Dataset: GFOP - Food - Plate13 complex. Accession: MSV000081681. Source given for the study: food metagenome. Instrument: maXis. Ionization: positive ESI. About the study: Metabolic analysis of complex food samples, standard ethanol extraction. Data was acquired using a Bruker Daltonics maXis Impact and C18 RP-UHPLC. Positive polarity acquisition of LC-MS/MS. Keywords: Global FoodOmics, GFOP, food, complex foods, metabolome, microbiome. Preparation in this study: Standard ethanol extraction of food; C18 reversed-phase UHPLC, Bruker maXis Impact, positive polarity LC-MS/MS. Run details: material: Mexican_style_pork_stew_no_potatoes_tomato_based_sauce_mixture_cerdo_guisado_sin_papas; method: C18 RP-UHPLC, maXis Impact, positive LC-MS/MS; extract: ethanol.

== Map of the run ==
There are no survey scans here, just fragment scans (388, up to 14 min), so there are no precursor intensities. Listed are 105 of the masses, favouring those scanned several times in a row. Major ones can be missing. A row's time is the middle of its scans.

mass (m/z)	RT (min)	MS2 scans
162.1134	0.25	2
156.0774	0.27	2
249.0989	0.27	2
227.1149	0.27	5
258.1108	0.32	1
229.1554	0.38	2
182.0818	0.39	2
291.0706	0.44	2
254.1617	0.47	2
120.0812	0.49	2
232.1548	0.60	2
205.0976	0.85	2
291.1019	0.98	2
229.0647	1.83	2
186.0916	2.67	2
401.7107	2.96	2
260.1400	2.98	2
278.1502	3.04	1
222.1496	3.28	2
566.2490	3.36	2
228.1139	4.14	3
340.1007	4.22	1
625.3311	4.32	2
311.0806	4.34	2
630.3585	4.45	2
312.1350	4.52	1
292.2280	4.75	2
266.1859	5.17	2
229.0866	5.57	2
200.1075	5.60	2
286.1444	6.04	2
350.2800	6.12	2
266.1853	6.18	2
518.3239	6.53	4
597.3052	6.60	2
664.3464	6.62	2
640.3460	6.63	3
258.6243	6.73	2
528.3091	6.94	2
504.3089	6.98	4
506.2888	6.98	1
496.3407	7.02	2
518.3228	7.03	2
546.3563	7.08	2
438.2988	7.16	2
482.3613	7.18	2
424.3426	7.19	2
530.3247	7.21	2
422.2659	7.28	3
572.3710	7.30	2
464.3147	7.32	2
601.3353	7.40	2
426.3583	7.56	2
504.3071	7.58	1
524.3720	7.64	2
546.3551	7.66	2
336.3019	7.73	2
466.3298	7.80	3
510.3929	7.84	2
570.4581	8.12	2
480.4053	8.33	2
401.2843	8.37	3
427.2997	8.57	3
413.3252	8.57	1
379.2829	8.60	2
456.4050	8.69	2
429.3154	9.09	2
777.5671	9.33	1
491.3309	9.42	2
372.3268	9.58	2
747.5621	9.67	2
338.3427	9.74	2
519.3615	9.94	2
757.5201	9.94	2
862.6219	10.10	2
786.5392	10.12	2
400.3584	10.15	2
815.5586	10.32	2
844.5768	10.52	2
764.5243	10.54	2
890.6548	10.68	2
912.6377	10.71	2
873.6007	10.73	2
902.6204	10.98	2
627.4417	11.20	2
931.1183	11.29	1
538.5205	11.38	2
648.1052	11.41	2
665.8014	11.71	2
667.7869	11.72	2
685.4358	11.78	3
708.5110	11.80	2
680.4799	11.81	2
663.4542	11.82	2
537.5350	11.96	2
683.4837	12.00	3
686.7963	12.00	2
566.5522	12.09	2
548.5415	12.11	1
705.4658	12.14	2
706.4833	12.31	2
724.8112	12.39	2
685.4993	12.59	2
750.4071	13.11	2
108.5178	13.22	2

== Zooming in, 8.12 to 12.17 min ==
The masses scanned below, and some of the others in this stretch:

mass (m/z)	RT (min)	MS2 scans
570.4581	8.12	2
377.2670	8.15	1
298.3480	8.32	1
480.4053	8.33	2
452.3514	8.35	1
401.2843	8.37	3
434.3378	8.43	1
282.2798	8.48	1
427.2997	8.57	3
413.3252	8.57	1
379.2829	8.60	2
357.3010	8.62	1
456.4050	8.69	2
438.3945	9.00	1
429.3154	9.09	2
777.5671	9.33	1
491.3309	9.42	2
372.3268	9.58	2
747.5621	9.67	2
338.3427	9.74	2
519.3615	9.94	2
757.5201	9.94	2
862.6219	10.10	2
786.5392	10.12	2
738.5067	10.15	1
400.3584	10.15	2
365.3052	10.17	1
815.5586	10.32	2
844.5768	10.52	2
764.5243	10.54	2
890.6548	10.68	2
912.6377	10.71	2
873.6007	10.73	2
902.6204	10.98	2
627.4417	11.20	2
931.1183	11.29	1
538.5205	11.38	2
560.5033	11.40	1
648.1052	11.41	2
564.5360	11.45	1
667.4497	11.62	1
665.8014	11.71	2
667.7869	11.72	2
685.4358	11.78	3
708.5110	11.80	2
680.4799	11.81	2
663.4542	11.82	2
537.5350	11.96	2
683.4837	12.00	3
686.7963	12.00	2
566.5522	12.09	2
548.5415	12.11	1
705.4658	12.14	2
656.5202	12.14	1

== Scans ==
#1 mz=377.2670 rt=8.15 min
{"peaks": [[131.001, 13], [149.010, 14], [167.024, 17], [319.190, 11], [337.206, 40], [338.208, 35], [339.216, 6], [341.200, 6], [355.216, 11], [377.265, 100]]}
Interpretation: Composition C21H38NaO4+; not identified further. Another ion of the same compound would help confirm this. Some main peaks are unassigned, so the spectrum may be mixed.

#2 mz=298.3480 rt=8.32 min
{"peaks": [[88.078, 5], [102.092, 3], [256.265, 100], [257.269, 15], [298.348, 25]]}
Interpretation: Best ion formula, uncertain: C20H44N+. Some main peaks are unassigned, so the spectrum may be mixed.

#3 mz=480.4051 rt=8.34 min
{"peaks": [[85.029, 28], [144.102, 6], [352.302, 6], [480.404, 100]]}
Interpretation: Best ion formula, uncertain: C29H54NO4+. Likely class: Fatty Acyls.
Peak formulas, by exact mass: 85.029 = C4H5O2+; 144.102 = C7H14NO2+; 480.404 = C29H54NO4+ precursor

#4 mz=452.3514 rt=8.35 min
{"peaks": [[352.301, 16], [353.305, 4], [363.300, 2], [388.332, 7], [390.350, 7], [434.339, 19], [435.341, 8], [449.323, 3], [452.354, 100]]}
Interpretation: Best ion formula, uncertain: C30H46NO2+. A better scan would help confirm this.

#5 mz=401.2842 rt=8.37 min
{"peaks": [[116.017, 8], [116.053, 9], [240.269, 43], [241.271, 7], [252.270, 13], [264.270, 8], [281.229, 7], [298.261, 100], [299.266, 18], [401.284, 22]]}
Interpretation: C21H41N2O3S+; most likely C21H40N2O3S as [M+H]+. No structure assigned.

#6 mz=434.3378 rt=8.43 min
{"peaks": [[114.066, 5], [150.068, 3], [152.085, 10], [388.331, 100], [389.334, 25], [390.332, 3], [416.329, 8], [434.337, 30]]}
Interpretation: Losses from the precursor: CH2O2 to 388.331. Fragments with one fitting formula: 114.066 C4H8N3O+. Formula: undetermined. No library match.

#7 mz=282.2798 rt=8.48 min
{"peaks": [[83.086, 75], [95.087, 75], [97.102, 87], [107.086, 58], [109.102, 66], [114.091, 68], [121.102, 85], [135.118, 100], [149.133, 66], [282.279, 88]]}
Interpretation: A weak lead: FA 18:1 amide, C18H35NO, [M+H]+.
Peak formulas, by exact mass: 83.086 = C6H11+; 95.087 = C7H11+; 97.102 = C7H13+; 107.086 = C8H11+; 109.102 = C8H13+; 114.091 = C6H12NO+; 121.102 = C9H13+; 135.118 = C10H15+; 149.133 = C11H17+; 282.279 = C18H36NO+ precursor

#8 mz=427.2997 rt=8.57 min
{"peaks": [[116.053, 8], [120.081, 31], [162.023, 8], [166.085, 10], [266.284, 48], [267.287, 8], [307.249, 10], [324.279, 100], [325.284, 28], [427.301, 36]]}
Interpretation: C23H43N2O3S+; most likely C23H42N2O3S as [M+H]+. No structure assigned. Likely class: Carboxylic acids and derivatives.
Candidates for C23H42N2O3S [M+H]+, with the chance of each: CCCCCCCCC=CCCCCCCCC1NC(C(=O)NCC(=O)O)CS1 (in silico), p=11%; CCCCCC=CCC=CCCCCCCCCNC(CS)C(=O)NCC(=O)O (in silico), p=5%; none of these, p=84%
Peak formulas, by exact mass: 116.053 = C5H10NS+; 120.081 = C8H10N+; 162.023 = C5H8NO3S+; 266.284 = C18H36N+; 427.301 = C23H43N2O3S+ precursor

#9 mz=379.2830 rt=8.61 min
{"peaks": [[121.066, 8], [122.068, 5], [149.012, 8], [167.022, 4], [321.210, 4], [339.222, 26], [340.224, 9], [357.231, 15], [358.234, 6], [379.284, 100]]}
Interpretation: Best ion formula, uncertain: C23H39O4+. A better scan would help confirm this.

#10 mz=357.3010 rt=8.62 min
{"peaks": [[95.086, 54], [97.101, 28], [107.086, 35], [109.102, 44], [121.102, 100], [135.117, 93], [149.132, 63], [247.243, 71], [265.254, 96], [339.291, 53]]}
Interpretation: Lipid MG 18:1 (C21H40O4, [M+H]+), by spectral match. Belongs to monoacylglycerol.
Peak formulas, by exact mass: 95.086 = C7H11+; 97.101 = C7H13+; 107.086 = C8H11+; 109.102 = C8H13+; 121.102 = C9H13+; 135.117 = C10H15+; 247.243 = C18H31+; 265.254 = C18H33O+; 339.291 = C21H39O3+

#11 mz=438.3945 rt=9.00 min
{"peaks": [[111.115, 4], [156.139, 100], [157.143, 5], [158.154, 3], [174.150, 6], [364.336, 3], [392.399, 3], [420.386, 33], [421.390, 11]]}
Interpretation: Probably Cer 27:2;O2, C27H51NO3, as [M+H]+.
Peak formulas, by exact mass: 156.139 = C9H18NO+; 174.150 = C9H20NO2+; 420.386 = C27H50NO2+

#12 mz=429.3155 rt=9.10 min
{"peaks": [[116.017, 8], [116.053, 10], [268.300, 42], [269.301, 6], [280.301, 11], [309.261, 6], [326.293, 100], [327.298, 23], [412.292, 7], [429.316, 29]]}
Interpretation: C23H45N2O3S+; most likely C23H44N2O3S as [M+H]+. No structure assigned. Likely class: Carboxylic acids and derivatives.
Candidates for C23H44N2O3S [M+H]+, with the chance of each: CCCCCCCCCCCCCCCCCC1NC(C(=O)NCC(=O)O)CS1 (in silico), p=10%; CCCCCCCCC=CCCCCCCCCNC(CS)C(=O)NCC(=O)O (in silico), p=7%; none of these, p=83%
Peak formulas, by exact mass: 116.017 = C4H6NOS+; 116.053 = C5H10NS+; 268.300 = C18H38N+; 280.301 = C19H38N+; 309.261 = C20H37S+; 412.292 = C23H42NO3S+; 429.316 = C23H45N2O3S+ precursor

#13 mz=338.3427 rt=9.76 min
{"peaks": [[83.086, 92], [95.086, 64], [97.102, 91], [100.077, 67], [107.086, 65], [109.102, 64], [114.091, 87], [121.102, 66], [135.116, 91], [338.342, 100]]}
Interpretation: C22H44NO+; most likely C22H43NO as [M+H]+. No structure assigned. Likely class: Fatty Acyls.
Peak formulas, by exact mass: 83.086 = C6H11+; 95.086 = C7H11+; 97.102 = C7H13+; 100.077 = C5H10NO+; 107.086 = C8H11+; 109.102 = C8H13+; 114.091 = C6H12NO+; 121.102 = C9H13+; 135.116 = C10H15+; 338.342 = C22H44NO+ precursor

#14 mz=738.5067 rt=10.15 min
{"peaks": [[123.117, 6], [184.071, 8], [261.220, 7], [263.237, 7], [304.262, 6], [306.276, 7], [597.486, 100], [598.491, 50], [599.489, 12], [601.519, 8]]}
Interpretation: Composition C41H73NO8P+; not identified further.

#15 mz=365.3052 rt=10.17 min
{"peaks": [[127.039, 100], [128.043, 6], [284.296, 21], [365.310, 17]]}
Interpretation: C23H41O3+; most likely C23H40O3 as [M+H]+. No structure assigned.
Candidates for C23H40O3 [M+H]+, with the chance of each: 4-hydroxy-6-(11-methylheptadecyl)-pyran-2-one, CCCCCCC(C)CCCCCCCCCCc1cc(O)cc(=O)o1, p=25%; 4-hydroxy-5-methyl-6-heptadecylpyran-2-one, CCCCCCCCCCCCCCCCCc1oc(=O)cc(O)c1C, p=7%; none of these, p=68%
Peak formulas, by exact mass: 127.039 = C6H7O3+; 365.310 = C23H41O3+ precursor

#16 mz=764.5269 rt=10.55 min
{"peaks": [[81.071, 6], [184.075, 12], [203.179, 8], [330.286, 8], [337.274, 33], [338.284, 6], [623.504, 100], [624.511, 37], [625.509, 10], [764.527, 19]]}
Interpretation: Composition C43H75NO8P+; not identified further.

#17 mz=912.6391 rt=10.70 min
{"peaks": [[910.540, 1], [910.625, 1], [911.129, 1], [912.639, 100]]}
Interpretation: Best ion formula, uncertain: C48H91NNaO13+.

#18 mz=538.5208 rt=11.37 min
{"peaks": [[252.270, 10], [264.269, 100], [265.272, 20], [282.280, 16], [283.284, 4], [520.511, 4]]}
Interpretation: Level 3: Cer 18:1;O2/16:0 | C34H67NO3 | [M+H]+.
Peak formulas, by exact mass: 252.270 = C17H34N+; 264.269 = C18H34N+; 282.280 = C18H36NO+

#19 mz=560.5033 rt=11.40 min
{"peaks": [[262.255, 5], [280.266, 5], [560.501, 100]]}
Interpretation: Comes out with scan 18, and together they fit one molecule, C34H67NO3, as [M+H]+ there and [M+Na]+ here. Probably Cer 34:1;O2, C34H67NO3, as [M+Na]+. Another ion of the same compound would help confirm this.
Peak formulas, by exact mass: 262.255 = C18H32N+; 560.501 = C34H67NNaO3+ precursor

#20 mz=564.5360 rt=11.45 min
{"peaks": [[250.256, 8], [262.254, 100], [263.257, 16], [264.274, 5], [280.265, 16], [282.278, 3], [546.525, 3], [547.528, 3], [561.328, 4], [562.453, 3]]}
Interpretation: Best ion formula, uncertain: C36H70NO3+. The call may need more than this one scan.
Peak formulas, by exact mass: 262.254 = C18H32N+; 280.265 = C18H34NO+

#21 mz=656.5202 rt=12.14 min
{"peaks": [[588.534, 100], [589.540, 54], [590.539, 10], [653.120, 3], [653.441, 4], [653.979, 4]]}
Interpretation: Reads as inorganic or metal-containing ion.

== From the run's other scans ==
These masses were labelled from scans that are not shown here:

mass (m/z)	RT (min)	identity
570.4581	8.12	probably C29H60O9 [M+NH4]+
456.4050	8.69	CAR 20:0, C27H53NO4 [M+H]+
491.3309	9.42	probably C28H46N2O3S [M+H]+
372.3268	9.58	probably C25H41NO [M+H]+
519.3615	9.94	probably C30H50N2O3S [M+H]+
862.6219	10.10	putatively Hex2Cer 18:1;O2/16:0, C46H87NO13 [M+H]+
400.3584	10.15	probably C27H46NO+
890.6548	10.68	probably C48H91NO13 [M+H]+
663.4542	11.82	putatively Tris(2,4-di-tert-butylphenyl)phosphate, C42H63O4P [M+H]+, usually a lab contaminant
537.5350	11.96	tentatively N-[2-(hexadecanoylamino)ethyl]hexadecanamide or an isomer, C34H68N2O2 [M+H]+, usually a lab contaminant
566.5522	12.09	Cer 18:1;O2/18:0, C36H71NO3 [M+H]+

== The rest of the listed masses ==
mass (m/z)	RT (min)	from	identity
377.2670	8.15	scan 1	probably C21H38NaO4+ (the spectrum may be mixed)
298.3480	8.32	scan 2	tentatively C20H44N+ (the spectrum may be mixed)
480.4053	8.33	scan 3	tentatively C29H54NO4+
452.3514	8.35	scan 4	tentatively C30H46NO2+
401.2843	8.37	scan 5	probably C21H40N2O3S [M+H]+
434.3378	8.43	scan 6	unknown
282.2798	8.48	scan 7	tentatively FA 18:1 amide, C18H35NO [M+H]+, usually a lab contaminant
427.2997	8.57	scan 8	probably C23H42N2O3S [M+H]+
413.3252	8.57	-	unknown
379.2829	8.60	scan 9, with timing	tentatively C23H39O4+, though it may just be [M+Na]+ of the molecule that gives 357.3010 (putatively MG 18:1)
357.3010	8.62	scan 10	putatively MG 18:1, C21H40O4 [M+H]+
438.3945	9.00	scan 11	likely Cer 27:2;O2, C27H51NO3 [M+H]+
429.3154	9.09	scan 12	probably C23H44N2O3S [M+H]+
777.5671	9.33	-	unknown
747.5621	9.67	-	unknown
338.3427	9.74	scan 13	probably C22H43NO [M+H]+
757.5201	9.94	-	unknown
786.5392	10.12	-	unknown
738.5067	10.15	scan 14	probably C41H73NO8P+
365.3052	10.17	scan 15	probably C23H40O3 [M+H]+
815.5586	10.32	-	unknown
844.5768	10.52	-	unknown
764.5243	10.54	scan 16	probably C43H75NO8P+
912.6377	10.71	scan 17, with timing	probably [M+Na]+ of the molecule that gives 890.6548 (C48H91NO13)
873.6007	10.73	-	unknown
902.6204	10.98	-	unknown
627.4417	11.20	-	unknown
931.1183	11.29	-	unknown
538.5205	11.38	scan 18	Cer 18:1;O2/16:0, C34H67NO3 [M+H]+
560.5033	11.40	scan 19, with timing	probably [M+Na]+ of the molecule that gives 538.5205 (Cer 18:1;O2/16:0)
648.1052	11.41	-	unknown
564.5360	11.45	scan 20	tentatively C36H70NO3+
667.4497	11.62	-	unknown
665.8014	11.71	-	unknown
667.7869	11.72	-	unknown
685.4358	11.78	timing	probably [M+Na]+ of the molecule that gives 663.4542 (putatively Tris(2,4-di-tert-butylphenyl)phosphate), usually a lab contaminant
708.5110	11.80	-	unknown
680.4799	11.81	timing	probably [M+NH4]+ of the molecule that gives 663.4542 (putatively Tris(2,4-di-tert-butylphenyl)phosphate), usually a lab contaminant
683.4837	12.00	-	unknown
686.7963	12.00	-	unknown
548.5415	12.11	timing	probably [M+H-H2O]+ of the molecule that gives 566.5522 (Cer 18:1;O2/18:0)
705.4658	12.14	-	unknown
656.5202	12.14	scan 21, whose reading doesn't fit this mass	unknown

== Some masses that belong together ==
- At 10.68 min, 2 masses probably come from one molecule, C48H91NO13: 890.6548 [M+H]+ and 912.6377 [M+Na]+.
- At 11.38 min, 2 masses probably come from one molecule, Cer 18:1;O2/16:0 (C34H67NO3): 538.5205 [M+H]+ and 560.5033 [M+Na]+.
- At 11.82 min, 3 masses probably come from one molecule, putatively Tris(2,4-di-tert-butylphenyl)phosphate (C42H63O4P), usually a lab contaminant: 663.4542 [M+H]+, 685.4358 [M+Na]+ and 680.4799 [M+NH4]+.
- At 12.09 min, 2 masses probably come from one molecule, Cer 18:1;O2/18:0 (C36H71NO3): 566.5522 [M+H]+ and 548.5415 [M+H-H2O]+.